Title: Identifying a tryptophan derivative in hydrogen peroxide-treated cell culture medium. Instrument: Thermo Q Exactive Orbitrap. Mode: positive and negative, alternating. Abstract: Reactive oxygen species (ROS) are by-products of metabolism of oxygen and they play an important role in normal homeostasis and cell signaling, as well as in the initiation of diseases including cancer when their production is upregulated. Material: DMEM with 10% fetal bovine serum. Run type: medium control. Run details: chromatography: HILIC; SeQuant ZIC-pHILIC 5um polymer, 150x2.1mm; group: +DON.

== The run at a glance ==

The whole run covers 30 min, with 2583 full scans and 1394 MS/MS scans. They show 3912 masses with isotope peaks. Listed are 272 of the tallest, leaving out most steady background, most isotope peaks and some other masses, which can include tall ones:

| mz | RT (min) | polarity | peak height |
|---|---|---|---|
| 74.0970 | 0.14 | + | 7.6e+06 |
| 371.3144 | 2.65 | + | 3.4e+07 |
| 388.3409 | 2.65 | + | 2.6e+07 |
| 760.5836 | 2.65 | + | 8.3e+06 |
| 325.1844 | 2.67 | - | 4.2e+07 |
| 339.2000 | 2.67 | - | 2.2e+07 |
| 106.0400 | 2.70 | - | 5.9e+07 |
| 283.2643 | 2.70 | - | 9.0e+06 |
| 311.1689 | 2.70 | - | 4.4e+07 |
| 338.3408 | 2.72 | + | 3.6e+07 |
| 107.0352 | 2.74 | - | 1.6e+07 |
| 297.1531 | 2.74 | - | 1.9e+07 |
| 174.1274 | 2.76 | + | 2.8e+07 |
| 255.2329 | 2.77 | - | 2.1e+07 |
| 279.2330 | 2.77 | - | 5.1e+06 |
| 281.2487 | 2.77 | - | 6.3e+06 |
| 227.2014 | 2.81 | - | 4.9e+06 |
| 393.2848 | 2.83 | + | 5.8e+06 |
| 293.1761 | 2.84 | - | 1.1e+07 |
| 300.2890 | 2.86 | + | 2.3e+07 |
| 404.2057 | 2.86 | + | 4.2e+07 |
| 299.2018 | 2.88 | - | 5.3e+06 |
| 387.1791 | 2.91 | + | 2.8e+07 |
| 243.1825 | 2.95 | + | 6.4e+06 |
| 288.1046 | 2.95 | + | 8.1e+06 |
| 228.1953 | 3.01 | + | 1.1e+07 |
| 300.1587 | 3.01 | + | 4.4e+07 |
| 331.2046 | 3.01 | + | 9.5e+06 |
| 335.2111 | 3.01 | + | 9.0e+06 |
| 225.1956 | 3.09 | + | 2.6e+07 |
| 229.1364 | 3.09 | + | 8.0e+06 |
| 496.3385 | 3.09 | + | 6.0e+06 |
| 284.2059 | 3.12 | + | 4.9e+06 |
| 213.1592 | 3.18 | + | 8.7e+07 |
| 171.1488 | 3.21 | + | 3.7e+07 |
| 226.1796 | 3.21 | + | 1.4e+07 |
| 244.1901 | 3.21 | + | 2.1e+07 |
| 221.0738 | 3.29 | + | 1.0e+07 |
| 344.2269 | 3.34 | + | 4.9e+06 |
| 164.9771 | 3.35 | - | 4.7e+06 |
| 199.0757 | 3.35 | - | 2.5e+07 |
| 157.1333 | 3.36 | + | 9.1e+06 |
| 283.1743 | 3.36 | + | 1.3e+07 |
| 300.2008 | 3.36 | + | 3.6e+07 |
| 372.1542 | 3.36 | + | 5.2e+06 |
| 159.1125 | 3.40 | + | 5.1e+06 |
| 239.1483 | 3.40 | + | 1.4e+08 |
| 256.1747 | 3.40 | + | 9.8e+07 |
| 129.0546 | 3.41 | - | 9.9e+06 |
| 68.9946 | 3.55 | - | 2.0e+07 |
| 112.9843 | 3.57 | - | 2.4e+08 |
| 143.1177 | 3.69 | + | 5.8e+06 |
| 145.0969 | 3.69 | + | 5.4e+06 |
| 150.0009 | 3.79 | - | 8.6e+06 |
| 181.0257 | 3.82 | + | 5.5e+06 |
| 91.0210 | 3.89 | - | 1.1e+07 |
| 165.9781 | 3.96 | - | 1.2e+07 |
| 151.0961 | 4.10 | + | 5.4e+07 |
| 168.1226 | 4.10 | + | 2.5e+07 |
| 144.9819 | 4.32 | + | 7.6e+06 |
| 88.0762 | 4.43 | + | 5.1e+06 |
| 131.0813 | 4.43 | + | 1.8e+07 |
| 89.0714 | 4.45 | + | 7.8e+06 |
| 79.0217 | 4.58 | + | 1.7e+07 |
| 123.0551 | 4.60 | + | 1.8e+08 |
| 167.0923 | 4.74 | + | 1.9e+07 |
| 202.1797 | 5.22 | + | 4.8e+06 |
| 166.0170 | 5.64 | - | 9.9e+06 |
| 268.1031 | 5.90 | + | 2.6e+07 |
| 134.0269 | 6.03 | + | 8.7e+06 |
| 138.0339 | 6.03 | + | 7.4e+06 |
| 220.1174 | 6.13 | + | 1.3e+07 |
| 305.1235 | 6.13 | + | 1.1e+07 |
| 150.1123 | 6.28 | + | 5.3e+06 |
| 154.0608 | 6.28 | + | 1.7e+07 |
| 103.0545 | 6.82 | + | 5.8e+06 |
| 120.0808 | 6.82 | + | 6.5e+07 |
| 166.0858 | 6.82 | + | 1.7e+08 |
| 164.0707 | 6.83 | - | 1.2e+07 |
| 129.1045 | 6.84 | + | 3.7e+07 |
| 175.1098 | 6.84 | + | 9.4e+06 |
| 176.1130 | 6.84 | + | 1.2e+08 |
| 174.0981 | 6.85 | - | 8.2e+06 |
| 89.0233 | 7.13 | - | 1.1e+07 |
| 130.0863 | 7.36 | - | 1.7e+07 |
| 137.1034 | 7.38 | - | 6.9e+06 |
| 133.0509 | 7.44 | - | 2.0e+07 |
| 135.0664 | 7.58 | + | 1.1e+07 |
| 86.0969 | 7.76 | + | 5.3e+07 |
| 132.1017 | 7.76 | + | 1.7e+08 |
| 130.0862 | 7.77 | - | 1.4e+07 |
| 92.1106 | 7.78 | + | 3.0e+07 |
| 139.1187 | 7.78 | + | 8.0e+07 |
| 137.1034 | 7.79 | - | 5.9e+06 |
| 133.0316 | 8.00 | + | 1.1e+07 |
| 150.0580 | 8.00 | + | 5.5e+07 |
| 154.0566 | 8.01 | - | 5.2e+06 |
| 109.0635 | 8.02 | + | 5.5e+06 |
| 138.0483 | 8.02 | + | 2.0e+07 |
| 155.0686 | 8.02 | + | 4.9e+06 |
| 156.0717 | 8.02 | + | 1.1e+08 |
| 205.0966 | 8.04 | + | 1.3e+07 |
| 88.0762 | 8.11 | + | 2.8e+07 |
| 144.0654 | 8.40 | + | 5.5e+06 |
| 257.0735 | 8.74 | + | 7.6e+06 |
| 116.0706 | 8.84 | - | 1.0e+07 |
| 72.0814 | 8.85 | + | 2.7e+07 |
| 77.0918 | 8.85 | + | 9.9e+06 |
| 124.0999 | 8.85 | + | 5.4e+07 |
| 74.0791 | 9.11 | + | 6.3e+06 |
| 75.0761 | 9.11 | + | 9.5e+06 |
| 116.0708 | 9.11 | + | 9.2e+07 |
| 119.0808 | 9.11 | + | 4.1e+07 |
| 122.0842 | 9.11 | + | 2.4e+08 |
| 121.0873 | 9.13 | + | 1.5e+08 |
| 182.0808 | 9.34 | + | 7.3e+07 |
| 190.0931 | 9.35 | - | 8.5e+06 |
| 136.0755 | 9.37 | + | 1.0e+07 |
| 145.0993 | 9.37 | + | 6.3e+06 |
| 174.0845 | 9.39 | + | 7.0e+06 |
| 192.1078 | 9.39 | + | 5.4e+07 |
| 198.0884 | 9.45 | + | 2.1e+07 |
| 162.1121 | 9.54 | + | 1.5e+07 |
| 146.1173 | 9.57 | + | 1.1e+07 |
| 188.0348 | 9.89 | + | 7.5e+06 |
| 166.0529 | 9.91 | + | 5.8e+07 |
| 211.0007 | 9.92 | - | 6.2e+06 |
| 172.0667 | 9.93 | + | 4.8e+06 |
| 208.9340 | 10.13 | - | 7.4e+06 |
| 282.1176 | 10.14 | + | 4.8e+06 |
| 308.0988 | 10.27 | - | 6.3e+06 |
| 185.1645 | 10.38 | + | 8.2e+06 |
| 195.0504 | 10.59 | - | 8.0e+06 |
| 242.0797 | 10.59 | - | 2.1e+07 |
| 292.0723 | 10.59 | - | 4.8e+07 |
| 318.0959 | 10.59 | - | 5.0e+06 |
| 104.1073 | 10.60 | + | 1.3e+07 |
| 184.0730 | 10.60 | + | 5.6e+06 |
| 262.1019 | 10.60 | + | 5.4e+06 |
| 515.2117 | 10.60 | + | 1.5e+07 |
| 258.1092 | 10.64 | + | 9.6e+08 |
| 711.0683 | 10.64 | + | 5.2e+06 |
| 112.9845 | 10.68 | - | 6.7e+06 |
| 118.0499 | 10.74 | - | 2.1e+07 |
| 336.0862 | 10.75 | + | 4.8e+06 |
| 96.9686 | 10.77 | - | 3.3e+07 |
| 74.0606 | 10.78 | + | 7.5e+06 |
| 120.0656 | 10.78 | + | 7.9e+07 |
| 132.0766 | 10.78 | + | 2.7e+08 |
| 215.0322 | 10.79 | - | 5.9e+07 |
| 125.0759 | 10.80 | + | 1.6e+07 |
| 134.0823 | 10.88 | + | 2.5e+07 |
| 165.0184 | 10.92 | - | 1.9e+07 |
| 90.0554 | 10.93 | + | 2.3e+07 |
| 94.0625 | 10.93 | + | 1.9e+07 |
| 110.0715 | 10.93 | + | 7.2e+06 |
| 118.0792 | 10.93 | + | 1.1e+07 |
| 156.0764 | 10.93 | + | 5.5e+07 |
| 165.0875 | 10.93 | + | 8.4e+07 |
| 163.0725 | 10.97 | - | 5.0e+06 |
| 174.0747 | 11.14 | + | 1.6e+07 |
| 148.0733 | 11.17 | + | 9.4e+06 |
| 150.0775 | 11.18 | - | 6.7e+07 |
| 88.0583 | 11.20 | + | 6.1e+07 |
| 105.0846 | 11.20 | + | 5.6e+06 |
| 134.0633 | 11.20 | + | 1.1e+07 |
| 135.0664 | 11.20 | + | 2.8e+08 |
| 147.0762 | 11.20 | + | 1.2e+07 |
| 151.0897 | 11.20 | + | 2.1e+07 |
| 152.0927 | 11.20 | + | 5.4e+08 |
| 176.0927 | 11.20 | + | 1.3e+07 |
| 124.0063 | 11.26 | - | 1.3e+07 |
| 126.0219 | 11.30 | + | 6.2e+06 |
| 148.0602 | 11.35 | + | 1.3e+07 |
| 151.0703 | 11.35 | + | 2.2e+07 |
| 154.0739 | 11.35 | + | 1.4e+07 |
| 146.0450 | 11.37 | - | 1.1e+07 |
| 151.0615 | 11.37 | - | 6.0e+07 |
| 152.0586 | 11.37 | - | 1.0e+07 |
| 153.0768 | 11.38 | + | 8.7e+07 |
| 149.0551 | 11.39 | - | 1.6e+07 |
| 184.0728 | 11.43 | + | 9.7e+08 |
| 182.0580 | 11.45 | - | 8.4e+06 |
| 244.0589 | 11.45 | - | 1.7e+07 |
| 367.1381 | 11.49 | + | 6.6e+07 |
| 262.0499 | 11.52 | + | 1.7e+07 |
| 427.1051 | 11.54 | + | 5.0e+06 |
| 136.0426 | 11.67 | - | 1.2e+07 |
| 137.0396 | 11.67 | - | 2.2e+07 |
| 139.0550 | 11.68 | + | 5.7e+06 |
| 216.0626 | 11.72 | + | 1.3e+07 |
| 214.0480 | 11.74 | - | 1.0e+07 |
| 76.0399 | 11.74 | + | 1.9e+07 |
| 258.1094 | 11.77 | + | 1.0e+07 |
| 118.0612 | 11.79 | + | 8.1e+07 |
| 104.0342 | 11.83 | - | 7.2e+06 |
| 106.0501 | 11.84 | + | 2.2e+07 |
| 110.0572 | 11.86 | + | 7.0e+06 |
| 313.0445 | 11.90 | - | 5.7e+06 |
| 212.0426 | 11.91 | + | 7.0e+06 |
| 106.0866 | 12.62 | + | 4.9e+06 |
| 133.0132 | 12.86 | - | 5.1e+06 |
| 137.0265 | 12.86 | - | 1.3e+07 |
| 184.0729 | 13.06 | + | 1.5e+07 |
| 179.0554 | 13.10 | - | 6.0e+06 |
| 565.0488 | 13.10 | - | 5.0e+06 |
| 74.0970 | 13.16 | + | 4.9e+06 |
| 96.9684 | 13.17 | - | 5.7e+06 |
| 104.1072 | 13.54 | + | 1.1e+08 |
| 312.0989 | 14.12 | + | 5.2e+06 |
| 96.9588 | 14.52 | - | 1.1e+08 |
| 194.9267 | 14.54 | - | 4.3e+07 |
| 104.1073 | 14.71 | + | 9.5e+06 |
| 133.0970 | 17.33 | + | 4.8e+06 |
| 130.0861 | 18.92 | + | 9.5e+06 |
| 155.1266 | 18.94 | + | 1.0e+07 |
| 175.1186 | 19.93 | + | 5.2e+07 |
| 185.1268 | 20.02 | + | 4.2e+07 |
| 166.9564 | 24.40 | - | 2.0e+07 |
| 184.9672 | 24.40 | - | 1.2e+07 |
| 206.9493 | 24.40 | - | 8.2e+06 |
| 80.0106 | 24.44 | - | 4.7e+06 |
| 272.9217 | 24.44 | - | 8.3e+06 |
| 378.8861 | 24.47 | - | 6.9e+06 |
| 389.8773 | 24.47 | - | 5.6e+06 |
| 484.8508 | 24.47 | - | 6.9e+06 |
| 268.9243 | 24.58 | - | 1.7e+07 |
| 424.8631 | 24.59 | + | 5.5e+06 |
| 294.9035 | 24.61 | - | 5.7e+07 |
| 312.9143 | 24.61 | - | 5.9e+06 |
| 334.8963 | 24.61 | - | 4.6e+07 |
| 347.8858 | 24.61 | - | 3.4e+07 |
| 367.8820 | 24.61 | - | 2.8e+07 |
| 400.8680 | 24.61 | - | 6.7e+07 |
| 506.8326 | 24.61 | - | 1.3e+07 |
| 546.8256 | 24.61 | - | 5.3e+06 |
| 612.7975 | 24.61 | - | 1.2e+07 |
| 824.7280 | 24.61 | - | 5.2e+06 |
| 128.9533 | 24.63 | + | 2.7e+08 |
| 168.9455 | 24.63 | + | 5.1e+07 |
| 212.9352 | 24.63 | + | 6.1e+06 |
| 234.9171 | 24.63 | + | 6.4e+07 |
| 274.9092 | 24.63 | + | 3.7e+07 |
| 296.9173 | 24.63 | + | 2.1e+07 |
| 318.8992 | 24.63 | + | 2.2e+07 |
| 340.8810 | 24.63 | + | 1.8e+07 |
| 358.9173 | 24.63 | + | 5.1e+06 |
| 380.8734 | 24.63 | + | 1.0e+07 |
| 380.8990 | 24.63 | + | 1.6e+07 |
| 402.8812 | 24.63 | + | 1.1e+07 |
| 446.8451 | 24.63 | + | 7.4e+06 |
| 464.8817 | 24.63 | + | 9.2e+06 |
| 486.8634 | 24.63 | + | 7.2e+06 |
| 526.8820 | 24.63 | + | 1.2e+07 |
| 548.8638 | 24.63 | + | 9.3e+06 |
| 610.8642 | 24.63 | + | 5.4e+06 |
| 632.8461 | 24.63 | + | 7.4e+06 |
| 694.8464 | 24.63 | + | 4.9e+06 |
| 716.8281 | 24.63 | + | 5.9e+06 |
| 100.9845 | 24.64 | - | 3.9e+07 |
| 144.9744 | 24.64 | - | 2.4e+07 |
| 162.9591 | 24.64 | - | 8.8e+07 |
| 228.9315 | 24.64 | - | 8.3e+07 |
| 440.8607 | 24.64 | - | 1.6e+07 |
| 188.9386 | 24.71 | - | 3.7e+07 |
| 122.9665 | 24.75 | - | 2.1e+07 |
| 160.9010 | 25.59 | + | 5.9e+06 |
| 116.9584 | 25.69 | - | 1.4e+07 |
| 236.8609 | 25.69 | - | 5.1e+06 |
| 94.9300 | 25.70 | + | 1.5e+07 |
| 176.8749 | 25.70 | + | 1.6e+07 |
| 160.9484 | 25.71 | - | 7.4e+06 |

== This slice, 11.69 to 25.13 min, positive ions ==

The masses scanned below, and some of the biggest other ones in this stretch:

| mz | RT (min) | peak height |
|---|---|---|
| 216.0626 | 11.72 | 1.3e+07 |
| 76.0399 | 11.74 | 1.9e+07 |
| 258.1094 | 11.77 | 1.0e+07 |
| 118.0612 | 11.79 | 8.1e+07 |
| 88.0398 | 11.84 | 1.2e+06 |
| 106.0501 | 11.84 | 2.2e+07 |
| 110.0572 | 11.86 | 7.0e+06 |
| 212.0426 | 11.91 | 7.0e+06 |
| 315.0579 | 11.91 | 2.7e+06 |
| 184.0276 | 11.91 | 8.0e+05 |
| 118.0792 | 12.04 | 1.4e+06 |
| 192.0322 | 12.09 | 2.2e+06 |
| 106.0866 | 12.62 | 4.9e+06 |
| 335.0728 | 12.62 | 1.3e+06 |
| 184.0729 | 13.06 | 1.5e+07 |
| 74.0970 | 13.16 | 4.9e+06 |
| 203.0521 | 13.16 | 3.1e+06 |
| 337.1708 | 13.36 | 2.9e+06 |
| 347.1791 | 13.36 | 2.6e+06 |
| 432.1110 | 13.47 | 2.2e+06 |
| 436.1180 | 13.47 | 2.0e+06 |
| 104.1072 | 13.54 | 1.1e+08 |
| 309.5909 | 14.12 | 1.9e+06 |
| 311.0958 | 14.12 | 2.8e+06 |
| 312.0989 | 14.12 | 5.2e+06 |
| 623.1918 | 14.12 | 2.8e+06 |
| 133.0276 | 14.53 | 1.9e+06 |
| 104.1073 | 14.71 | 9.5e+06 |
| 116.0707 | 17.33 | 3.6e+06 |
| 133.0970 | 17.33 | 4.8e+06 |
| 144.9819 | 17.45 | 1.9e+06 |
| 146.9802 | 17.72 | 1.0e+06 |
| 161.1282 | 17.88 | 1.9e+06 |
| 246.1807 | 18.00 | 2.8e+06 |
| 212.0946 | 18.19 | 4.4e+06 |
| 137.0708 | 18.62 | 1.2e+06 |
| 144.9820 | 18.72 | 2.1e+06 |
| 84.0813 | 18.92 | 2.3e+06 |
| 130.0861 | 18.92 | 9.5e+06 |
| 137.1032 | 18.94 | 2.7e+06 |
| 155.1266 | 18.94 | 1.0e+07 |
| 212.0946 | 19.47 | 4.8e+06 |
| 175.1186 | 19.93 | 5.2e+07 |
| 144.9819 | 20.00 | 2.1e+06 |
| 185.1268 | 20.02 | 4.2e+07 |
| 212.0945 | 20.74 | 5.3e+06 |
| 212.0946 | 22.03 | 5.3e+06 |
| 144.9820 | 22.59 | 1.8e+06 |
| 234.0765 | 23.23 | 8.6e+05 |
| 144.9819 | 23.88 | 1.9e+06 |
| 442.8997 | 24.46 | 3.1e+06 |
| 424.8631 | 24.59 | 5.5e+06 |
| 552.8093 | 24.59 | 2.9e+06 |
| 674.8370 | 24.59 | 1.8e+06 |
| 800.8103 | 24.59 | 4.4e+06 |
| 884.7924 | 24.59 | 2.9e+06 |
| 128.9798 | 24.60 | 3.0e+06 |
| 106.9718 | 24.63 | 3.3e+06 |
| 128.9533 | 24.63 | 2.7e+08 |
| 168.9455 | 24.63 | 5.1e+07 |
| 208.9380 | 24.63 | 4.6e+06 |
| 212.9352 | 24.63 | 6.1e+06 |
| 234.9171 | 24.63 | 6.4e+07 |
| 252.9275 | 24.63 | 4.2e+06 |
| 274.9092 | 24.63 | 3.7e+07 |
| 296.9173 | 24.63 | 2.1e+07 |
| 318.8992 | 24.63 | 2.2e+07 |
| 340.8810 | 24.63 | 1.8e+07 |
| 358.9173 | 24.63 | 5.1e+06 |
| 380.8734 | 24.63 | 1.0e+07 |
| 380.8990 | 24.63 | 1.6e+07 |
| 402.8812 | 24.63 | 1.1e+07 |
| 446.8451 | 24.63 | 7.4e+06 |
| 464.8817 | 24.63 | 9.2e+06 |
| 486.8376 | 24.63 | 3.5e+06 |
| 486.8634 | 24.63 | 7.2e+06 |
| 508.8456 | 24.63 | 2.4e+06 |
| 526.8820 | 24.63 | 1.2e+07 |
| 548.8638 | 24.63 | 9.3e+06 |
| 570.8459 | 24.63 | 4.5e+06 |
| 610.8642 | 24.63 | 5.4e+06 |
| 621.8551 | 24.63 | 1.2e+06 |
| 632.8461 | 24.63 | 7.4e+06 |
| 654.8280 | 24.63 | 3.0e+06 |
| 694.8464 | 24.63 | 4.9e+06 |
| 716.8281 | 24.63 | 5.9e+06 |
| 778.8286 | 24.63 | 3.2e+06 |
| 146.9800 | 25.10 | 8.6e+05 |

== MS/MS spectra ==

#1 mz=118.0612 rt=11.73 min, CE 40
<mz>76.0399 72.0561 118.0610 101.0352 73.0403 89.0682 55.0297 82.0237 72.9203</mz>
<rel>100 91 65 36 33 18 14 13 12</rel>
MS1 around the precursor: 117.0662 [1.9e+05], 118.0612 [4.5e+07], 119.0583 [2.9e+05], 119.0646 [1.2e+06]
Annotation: C3H8N3O2+; most likely C3H7N3O2 as [M+H]+. No structure assigned. Estimated probability 0.97.
Peak formulas, by exact mass:
- 55.0297 = C2H3N2+ (CH5NO2 lost)
- 73.0403 = C2H5N2O+ (CH3NO lost)
- 76.0399 = C2H6NO2+ (CH2N2 lost)
- 101.0352 = C3H5N2O2+ (NH3 lost)
- 118.0610 = precursor

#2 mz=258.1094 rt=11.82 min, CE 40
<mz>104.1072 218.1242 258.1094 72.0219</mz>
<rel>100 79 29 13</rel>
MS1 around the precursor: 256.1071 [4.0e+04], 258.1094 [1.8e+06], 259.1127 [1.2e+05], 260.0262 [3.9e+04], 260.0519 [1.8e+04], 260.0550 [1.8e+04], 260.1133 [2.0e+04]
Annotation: Ion formula C8H21NO6P+; adduct and structure open. Estimated probability 0.91. Class: Glycerophospholipids.
Peak formulas, by exact mass:
- 104.1072 = C5H14NO+ (C3H7O5P lost)
- 258.1094 = precursor

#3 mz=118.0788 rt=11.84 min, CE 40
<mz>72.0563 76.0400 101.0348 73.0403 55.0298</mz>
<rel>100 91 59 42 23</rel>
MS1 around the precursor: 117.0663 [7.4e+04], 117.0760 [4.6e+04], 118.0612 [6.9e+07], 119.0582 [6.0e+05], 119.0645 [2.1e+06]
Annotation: No annotation. The spectrum may be mixed.

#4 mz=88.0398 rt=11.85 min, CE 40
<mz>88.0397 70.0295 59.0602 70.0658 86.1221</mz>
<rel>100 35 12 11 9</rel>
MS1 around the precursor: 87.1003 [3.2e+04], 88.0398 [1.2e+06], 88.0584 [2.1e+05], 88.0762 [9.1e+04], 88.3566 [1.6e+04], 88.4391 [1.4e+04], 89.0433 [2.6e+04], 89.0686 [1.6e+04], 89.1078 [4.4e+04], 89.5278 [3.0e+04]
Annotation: Ion formula C3H6NO2+; adduct and structure open. Estimated probability 0.92.
Peak formulas, by exact mass:
- 70.0295 = C3H4NO+ (H2O lost)
- 88.0397 = precursor

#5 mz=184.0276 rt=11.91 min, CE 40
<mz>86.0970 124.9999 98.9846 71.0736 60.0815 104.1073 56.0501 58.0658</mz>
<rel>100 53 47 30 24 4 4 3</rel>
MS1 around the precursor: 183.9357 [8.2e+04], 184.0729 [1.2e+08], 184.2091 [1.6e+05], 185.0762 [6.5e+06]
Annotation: Unassigned. The spectrum may be mixed.

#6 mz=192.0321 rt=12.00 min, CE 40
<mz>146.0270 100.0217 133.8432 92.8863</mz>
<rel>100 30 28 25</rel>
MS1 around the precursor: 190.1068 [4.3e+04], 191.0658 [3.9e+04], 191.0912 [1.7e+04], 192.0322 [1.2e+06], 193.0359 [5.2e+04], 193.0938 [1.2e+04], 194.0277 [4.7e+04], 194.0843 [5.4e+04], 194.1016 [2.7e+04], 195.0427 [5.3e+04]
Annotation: Ion formula C6H10NO4S+; adduct and structure open. Estimated probability 0.99. Class: Carboxylic acids and derivatives.
Candidates for C6H9NO4S [M+H]+, with the chance of each:
- 2-methyl-1,3-thiazolidine-2,4-dicarboxylic acid, CC1(C(=O)O)NC(C(=O)O)CS1 0.23
- thiomorpholine-3,5-dicarboxylic acid, O=C(O)C1CSCC(C(=O)O)N1 0.06
- none of these 0.71
Peak formulas, by exact mass:
- 100.0217 = C4H6NS+ (C2H4O4 lost)
- 146.0270 = C5H8NO2S+ (CH2O2 lost)

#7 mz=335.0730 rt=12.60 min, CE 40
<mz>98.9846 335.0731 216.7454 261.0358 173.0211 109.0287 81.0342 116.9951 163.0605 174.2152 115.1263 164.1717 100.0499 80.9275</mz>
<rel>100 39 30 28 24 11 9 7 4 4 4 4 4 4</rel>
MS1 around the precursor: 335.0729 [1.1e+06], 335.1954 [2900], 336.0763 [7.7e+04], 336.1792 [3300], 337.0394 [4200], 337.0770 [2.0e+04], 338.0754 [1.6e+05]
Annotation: Precursor loses C6H10O5 to 173.0211. Ranked ion formulas (unconfirmed): C11H20KO9+ 0.33.

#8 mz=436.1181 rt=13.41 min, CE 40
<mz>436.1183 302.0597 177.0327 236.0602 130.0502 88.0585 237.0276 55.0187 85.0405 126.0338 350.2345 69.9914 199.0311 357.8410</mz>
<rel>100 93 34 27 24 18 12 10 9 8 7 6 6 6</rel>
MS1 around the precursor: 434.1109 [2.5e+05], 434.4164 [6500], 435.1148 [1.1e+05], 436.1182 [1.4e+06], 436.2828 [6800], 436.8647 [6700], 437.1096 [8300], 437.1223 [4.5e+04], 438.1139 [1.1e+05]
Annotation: Unknown.

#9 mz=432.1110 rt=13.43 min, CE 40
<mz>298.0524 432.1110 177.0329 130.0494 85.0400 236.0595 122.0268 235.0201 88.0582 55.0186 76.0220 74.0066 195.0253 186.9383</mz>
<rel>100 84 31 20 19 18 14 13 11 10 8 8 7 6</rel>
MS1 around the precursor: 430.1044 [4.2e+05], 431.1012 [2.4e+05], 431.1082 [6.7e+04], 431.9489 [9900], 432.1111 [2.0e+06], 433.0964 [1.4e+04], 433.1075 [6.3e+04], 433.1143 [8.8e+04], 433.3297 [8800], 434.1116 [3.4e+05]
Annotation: Not annotated.

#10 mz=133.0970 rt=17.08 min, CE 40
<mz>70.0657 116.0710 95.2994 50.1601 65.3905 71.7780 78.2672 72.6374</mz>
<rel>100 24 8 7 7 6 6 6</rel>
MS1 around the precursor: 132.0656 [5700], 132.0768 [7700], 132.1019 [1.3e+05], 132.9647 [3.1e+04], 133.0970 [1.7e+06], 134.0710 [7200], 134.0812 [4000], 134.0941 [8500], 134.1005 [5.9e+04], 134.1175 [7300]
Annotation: Tentatively Ornithine, NCCCC(N)C(=O)O (C5H12N2O2, [M+H]+). Estimated probability 0.67.
Candidates for C5H12N2O2 [M+H]+, with the chance of each:
- Ornithine, NCCCC(N)C(=O)O 0.67
- none of these 0.33
Peak formulas, by exact mass:
- 70.0657 = C4H8N+ (CH5NO2 lost)
- 116.0710 = C5H10NO2+ (NH3 lost)

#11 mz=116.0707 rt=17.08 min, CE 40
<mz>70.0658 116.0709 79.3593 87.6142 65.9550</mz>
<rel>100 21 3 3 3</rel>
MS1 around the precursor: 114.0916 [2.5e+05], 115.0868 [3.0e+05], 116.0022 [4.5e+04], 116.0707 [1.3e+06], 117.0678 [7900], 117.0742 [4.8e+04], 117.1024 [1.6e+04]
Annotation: Appears at about the same time as scan 10, and together they fit one molecule, C5H12N2O2, as [M+H]+ there and [M+H-NH3]+ here. That would make the ion C5H10NO2+.
Candidates for C5H9NO2 [M+H]+, with the chance of each:
- Proline, O=C(O)C1CCCN1 0.26
- none of these 0.74
Peak formulas, by exact mass:
- 70.0658 = C4H8N+ (CH2O2 lost)
- 116.0709 = precursor

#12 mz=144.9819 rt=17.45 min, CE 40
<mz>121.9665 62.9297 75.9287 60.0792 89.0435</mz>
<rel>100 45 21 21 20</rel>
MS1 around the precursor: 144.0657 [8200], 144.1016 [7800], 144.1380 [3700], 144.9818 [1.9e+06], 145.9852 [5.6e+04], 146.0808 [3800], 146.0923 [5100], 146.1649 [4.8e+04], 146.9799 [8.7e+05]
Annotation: Likely inorganic or metal-containing ion. Estimated probability 0.65.

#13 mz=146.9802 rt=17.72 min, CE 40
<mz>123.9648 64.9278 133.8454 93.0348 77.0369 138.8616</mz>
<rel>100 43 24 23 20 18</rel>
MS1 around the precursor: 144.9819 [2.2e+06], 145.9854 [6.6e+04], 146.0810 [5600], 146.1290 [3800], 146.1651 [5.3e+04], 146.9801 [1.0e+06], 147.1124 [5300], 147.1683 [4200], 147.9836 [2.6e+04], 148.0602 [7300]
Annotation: Likely inorganic or metal-containing ion. Estimated probability 0.65.

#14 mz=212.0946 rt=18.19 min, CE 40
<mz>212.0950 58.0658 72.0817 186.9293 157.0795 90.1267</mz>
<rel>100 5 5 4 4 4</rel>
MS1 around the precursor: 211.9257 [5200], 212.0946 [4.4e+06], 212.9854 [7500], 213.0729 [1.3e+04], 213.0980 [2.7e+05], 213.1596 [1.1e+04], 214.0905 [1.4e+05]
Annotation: Tentatively C[N+](C)(CCO)CCCS(=O)(=O)[O-] (C7H17NO4S, [M+H]+).

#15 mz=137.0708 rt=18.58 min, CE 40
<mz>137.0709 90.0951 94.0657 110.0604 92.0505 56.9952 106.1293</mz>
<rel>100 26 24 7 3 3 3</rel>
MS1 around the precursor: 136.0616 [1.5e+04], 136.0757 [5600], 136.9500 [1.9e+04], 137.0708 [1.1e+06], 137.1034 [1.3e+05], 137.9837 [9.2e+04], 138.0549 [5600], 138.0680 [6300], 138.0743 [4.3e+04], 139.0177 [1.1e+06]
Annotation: Ion formula C7H9N2O+; adduct and structure open. Estimated probability 1.00.
Peak formulas, by exact mass:
- 92.0505 = C6H6N+ (CH3NO lost)
- 94.0657 = C6H8N+ (HNCO lost)
- 110.0604 = C6H8NO+ (HCN lost)
- 137.0709 = precursor

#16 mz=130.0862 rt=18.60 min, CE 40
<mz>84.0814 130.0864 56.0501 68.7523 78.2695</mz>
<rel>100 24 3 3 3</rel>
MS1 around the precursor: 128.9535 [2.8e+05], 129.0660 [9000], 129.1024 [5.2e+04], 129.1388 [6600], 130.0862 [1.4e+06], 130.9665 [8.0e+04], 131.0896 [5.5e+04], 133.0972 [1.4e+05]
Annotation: Tentatively Pipecolic acid, O=C(O)C1CCCCN1 (C6H11NO2, [M+H]+). Estimated probability 0.67.
Candidates for C6H11NO2 [M+H]+, with the chance of each:
- Pipecolic acid, O=C(O)C1CCCCN1 0.67
- none of these 0.33
Peak formulas, by exact mass:
- 84.0814 = C5H10N+ (CH2O2 lost)
- 130.0864 = precursor

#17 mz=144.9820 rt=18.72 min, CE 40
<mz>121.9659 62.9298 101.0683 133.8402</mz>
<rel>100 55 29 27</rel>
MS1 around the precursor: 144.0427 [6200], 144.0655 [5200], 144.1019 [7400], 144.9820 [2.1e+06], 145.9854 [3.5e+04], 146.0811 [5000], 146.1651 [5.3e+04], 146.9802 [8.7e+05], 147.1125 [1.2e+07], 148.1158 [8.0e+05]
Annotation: Likely inorganic or metal-containing ion. Estimated probability 0.65.

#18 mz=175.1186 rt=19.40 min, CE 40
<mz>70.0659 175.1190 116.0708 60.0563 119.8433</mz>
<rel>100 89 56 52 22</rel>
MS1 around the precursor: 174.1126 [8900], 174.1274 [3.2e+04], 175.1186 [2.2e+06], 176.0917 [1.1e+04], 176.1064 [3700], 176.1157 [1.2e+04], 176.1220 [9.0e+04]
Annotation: Tentatively Arginine, NC(N)=NCCCC(N)C(=O)O or a related isomer (C6H14N4O2, [M+H]+). Estimated probability 0.54.
Candidates for C6H14N4O2 [M+H]+, with the chance of each:
- Arginine, NC(N)=NCCCC(N)C(=O)O 0.44
- none of these 0.56
Peak formulas, by exact mass:
- 70.0659 = C4H8N+ (C2H7N3O2 lost)
- 116.0708 = C5H10NO2+ (CH5N3 lost)
- 175.1190 = precursor

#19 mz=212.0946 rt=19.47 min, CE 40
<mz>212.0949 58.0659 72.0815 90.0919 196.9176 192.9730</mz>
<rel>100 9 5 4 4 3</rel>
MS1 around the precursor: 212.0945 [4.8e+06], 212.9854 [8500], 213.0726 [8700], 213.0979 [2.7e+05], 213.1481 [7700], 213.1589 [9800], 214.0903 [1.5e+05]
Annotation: Tentatively C[N+](C)(CCO)CCCS(=O)(=O)[O-] (C7H17NO4S, [M+H]+). Estimated probability 0.58.
Candidates for C7H17NO4S [M+H]+, with the chance of each:
- C[N+](C)(CCO)CCCS(=O)(=O)[O-] 0.58
- none of these 0.42
Peak formulas, by exact mass:
- 58.0659 = C3H8N+ (C4H10O4S lost)
- 72.0815 = C4H10N+ (C3H8O4S lost)
- 90.0919 = C4H12NO+ (C3H6O3S lost)
- 212.0949 = precursor

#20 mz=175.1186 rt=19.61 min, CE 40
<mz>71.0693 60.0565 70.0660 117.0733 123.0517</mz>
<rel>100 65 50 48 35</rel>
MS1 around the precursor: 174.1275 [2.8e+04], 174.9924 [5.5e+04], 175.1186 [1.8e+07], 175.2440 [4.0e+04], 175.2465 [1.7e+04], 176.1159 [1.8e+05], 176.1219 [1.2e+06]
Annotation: Ion formula C6H15N4O2+; adduct and structure open. Some main peaks are unassigned, so the spectrum may be mixed.

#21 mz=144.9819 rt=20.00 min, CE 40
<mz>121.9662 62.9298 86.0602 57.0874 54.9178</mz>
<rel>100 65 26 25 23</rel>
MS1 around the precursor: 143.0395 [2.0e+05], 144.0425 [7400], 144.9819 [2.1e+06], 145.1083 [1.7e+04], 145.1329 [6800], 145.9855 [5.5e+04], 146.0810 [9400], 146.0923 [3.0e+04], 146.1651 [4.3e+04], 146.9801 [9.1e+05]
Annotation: Likely inorganic or metal-containing ion. Estimated probability 0.65.

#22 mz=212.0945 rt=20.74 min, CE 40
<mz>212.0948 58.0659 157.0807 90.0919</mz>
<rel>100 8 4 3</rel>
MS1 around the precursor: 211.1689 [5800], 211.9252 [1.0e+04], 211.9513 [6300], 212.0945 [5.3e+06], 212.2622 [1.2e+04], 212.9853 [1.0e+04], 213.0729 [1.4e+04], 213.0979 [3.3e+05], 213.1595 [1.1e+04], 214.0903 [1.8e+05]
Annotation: Tentative composition C7H18NO4S+. Estimated probability 0.70.
Candidates for C7H17NO4S [M+H]+, with the chance of each:
- C[N+](C)(CCO)CCCS(=O)(=O)[O-] 0.32
- 3-[3-hydroxypropyl(methyl)amino]propane-1-sulfonic acid, CN(CCCO)CCCS(=O)(=O)O 0.15
- none of these 0.53
Peak formulas, by exact mass:
- 58.0659 = C3H8N+ (C4H10O4S lost)
- 90.0919 = C4H12NO+ (C3H6O3S lost)
- 212.0948 = precursor

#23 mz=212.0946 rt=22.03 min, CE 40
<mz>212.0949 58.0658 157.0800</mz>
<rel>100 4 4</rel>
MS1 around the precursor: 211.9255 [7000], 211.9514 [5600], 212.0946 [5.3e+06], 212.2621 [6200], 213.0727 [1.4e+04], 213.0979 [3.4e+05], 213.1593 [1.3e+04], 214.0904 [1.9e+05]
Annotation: C7H18NO4S+; most likely C7H17NO4S as [M+H]+. No structure assigned. This scan alone may not settle the call. Estimated probability 0.83.
Candidates for C7H17NO4S [M+H]+, with the chance of each:
- C[N+](C)(CCO)CCCS(=O)(=O)[O-] 0.10
- none of these 0.90
Peak formulas, by exact mass:
- 58.0658 = C3H8N+ (C4H10O4S lost)
- 212.0949 = precursor

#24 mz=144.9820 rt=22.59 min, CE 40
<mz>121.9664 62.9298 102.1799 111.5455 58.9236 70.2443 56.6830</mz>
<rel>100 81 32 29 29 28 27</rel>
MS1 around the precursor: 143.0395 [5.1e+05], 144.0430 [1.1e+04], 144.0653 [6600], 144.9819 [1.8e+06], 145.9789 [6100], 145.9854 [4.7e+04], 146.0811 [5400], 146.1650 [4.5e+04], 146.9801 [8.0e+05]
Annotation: Likely inorganic or metal-containing ion. This scan alone may not settle the call. Estimated probability 0.78.

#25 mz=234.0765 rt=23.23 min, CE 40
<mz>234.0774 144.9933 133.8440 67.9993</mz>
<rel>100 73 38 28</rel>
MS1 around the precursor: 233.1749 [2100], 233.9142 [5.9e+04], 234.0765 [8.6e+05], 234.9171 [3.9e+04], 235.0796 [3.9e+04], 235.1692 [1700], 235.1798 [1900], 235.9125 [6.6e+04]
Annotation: Tentative composition C7H17NNaO4S+. Estimated probability 0.57.
Peak formulas, by exact mass:
- 144.9933 = C3H6NaO3S+ (C4H11NO lost)
- 234.0774 = precursor

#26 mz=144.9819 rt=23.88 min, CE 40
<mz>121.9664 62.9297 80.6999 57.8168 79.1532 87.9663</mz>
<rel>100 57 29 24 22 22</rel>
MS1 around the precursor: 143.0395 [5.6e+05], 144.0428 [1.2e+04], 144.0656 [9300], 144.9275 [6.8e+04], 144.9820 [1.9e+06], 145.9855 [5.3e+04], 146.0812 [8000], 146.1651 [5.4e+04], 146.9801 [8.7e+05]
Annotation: Likely inorganic or metal-containing ion. This scan alone may not settle the call. Estimated probability 0.78.

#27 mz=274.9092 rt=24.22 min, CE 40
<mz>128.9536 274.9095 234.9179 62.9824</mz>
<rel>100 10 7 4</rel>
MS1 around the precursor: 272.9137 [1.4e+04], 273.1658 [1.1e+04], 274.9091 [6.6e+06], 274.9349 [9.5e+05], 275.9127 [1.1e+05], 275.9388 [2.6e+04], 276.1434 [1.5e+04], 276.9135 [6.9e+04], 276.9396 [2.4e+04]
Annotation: Likely inorganic or metal-containing ion. Estimated probability 0.80.

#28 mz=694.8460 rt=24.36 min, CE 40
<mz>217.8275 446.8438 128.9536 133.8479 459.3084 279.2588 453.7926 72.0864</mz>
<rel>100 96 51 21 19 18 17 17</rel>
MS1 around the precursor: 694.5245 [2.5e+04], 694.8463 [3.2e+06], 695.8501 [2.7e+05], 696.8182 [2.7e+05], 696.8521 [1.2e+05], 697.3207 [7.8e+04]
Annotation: Likely inorganic or metal-containing ion. Estimated probability 0.80.

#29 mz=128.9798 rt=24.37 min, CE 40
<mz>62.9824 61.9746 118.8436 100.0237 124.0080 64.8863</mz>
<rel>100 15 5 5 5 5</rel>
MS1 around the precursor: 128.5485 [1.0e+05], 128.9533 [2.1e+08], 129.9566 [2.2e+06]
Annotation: Likely inorganic or metal-containing ion. Estimated probability 0.65. The spectrum may be mixed.

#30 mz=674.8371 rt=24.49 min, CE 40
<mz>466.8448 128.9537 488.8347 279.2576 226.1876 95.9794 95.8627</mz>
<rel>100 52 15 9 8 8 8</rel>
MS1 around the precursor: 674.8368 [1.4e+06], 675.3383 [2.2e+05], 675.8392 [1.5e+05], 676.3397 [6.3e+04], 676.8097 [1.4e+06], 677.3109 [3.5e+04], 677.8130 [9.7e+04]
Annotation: Likely inorganic or metal-containing ion. Estimated probability 0.80.

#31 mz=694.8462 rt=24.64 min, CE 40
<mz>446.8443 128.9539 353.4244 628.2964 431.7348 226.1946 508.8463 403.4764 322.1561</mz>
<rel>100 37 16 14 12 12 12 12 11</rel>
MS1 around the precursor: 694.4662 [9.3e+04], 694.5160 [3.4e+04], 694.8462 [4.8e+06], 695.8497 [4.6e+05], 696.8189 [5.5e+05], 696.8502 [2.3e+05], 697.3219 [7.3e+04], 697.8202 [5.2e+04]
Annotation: Likely inorganic or metal-containing ion. This scan alone may not settle the call. Estimated probability 0.78.

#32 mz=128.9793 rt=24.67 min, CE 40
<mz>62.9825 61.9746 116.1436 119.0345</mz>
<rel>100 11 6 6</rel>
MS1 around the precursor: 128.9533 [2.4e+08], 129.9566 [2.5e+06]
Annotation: Likely inorganic or metal-containing ion. Estimated probability 0.65. The spectrum may be mixed.

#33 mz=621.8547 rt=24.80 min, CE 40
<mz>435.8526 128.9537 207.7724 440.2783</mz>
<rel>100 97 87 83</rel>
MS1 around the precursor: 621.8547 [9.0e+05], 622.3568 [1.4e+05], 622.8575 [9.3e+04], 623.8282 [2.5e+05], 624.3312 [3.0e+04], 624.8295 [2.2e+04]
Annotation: Likely inorganic or metal-containing ion. Estimated probability 0.65.

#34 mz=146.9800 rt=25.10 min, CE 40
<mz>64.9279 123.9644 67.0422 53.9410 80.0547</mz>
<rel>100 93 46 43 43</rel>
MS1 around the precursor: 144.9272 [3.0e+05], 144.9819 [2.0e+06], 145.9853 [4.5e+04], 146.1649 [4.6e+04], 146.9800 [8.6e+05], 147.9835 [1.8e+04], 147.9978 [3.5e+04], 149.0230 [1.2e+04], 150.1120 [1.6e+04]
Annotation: Likely inorganic or metal-containing ion. Estimated probability 0.65.

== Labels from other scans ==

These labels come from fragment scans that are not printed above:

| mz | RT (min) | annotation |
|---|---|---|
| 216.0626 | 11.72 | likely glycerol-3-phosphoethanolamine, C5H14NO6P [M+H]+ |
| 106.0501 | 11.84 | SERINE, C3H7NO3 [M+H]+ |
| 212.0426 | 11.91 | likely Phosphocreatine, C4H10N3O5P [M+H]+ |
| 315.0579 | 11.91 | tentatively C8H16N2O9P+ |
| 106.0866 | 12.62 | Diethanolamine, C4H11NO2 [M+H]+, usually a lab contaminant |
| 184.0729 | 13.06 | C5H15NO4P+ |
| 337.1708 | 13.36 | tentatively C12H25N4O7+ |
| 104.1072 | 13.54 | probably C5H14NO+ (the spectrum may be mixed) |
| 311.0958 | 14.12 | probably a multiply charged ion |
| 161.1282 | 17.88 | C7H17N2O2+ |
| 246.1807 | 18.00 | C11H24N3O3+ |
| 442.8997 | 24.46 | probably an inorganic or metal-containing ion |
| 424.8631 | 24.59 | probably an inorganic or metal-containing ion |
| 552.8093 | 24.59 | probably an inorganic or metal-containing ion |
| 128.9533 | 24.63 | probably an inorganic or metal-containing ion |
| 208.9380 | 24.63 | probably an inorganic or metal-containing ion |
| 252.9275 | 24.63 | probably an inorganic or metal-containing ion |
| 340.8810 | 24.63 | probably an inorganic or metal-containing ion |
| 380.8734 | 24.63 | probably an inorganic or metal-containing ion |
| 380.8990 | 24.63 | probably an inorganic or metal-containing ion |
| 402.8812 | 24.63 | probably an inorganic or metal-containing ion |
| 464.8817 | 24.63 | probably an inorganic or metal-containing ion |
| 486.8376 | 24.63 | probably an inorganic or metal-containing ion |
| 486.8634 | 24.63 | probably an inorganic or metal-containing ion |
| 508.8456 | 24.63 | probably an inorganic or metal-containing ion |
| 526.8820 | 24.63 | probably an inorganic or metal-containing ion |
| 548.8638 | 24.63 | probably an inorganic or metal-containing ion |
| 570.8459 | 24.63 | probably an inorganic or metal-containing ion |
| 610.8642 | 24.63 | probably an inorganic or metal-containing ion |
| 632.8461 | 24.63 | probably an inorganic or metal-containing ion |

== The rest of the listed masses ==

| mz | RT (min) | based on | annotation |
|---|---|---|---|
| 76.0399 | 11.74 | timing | probably an in-source fragment of the molecule that gives 118.0612 (C3H7N3O2) |
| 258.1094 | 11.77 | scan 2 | C8H21NO6P+ |
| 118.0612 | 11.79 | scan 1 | probably C3H7N3O2 [M+H]+ |
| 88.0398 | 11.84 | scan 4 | C3H6NO2+ |
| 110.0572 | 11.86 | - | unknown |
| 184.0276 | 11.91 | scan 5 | unknown |
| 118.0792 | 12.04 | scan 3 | unknown |
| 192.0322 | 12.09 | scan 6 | C6H10NO4S+ |
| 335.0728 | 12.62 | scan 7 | unknown |
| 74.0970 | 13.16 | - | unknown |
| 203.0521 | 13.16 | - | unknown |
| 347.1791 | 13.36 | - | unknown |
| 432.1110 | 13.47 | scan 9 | unknown |
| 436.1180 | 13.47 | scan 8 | unknown |
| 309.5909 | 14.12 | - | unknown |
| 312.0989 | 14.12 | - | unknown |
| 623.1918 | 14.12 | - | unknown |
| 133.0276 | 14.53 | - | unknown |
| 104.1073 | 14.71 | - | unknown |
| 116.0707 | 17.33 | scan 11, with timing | probably [M+H-NH3]+ of the molecule that gives 133.0970 (tentatively Ornithine) |
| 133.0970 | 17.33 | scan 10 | tentatively Ornithine, C5H12N2O2 [M+H]+ |
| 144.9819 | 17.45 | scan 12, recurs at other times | probably an inorganic or metal-containing ion (perhaps background, or a peak's tail) |
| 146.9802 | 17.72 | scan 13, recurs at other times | probably an inorganic or metal-containing ion (perhaps background, or a peak's tail) |
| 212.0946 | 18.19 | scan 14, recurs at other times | tentatively C[N+](C)(CCO)CCCS(=O)(=O)[O-], C7H17NO4S [M+H]+, usually a lab contaminant (perhaps background, or a peak's tail) |
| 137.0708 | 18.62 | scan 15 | C7H9N2O+ |
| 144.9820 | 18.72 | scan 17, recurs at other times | probably an inorganic or metal-containing ion (perhaps background, or a peak's tail) |
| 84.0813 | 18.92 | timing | probably an in-source fragment of the molecule that gives 130.0861 (tentatively Pipecolic acid) |
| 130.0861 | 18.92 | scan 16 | tentatively Pipecolic acid, C6H11NO2 [M+H]+ |
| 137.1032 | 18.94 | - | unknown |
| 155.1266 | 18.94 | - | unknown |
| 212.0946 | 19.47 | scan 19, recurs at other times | tentatively C[N+](C)(CCO)CCCS(=O)(=O)[O-], C7H17NO4S [M+H]+, usually a lab contaminant (perhaps background, or a peak's tail) |
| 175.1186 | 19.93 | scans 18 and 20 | tentatively Arginine or an isomer, C6H14N4O2 [M+H]+ |
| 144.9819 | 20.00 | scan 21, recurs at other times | probably an inorganic or metal-containing ion (perhaps background, or a peak's tail) |
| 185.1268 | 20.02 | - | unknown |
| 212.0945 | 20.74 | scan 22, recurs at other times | tentatively C7H18NO4S+ (perhaps background, or a peak's tail) |
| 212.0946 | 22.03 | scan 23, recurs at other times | probably C7H17NO4S [M+H]+ (perhaps background, or a peak's tail) |
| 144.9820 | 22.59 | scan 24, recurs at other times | probably an inorganic or metal-containing ion (perhaps background, or a peak's tail) |
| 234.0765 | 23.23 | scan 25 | tentatively C7H17NNaO4S+ |
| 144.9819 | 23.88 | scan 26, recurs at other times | probably an inorganic or metal-containing ion (perhaps background, or a peak's tail) |
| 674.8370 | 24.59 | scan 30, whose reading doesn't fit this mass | unknown |
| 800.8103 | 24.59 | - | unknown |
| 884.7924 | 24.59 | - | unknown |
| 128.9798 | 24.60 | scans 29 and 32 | probably an inorganic or metal-containing ion |
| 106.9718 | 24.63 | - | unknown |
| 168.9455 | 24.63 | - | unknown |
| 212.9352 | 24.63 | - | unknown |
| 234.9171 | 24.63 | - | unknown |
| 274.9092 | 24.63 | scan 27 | probably an inorganic or metal-containing ion |
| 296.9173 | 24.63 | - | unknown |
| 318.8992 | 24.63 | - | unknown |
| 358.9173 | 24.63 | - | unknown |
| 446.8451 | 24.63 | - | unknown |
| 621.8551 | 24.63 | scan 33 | probably an inorganic or metal-containing ion |
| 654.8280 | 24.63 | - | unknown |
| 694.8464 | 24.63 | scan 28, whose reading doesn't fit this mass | unknown |
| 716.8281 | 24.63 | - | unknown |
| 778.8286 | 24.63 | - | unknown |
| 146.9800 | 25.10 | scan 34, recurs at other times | probably an inorganic or metal-containing ion (perhaps background, or a peak's tail) |

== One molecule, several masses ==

- At 11.79 min, 2 masses probably come from one molecule, C3H7N3O2: 118.0612 [M+H]+ and 76.0399 fragment.
- At 17.33 min, 2 masses probably come from one molecule, tentatively Ornithine (C5H12N2O2): 133.0970 [M+H]+ and 116.0707 [M+H-NH3]+.
- At 18.92 min, 2 masses probably come from one molecule, tentatively Pipecolic acid (C6H11NO2): 130.0861 [M+H]+ and 84.0813 fragment.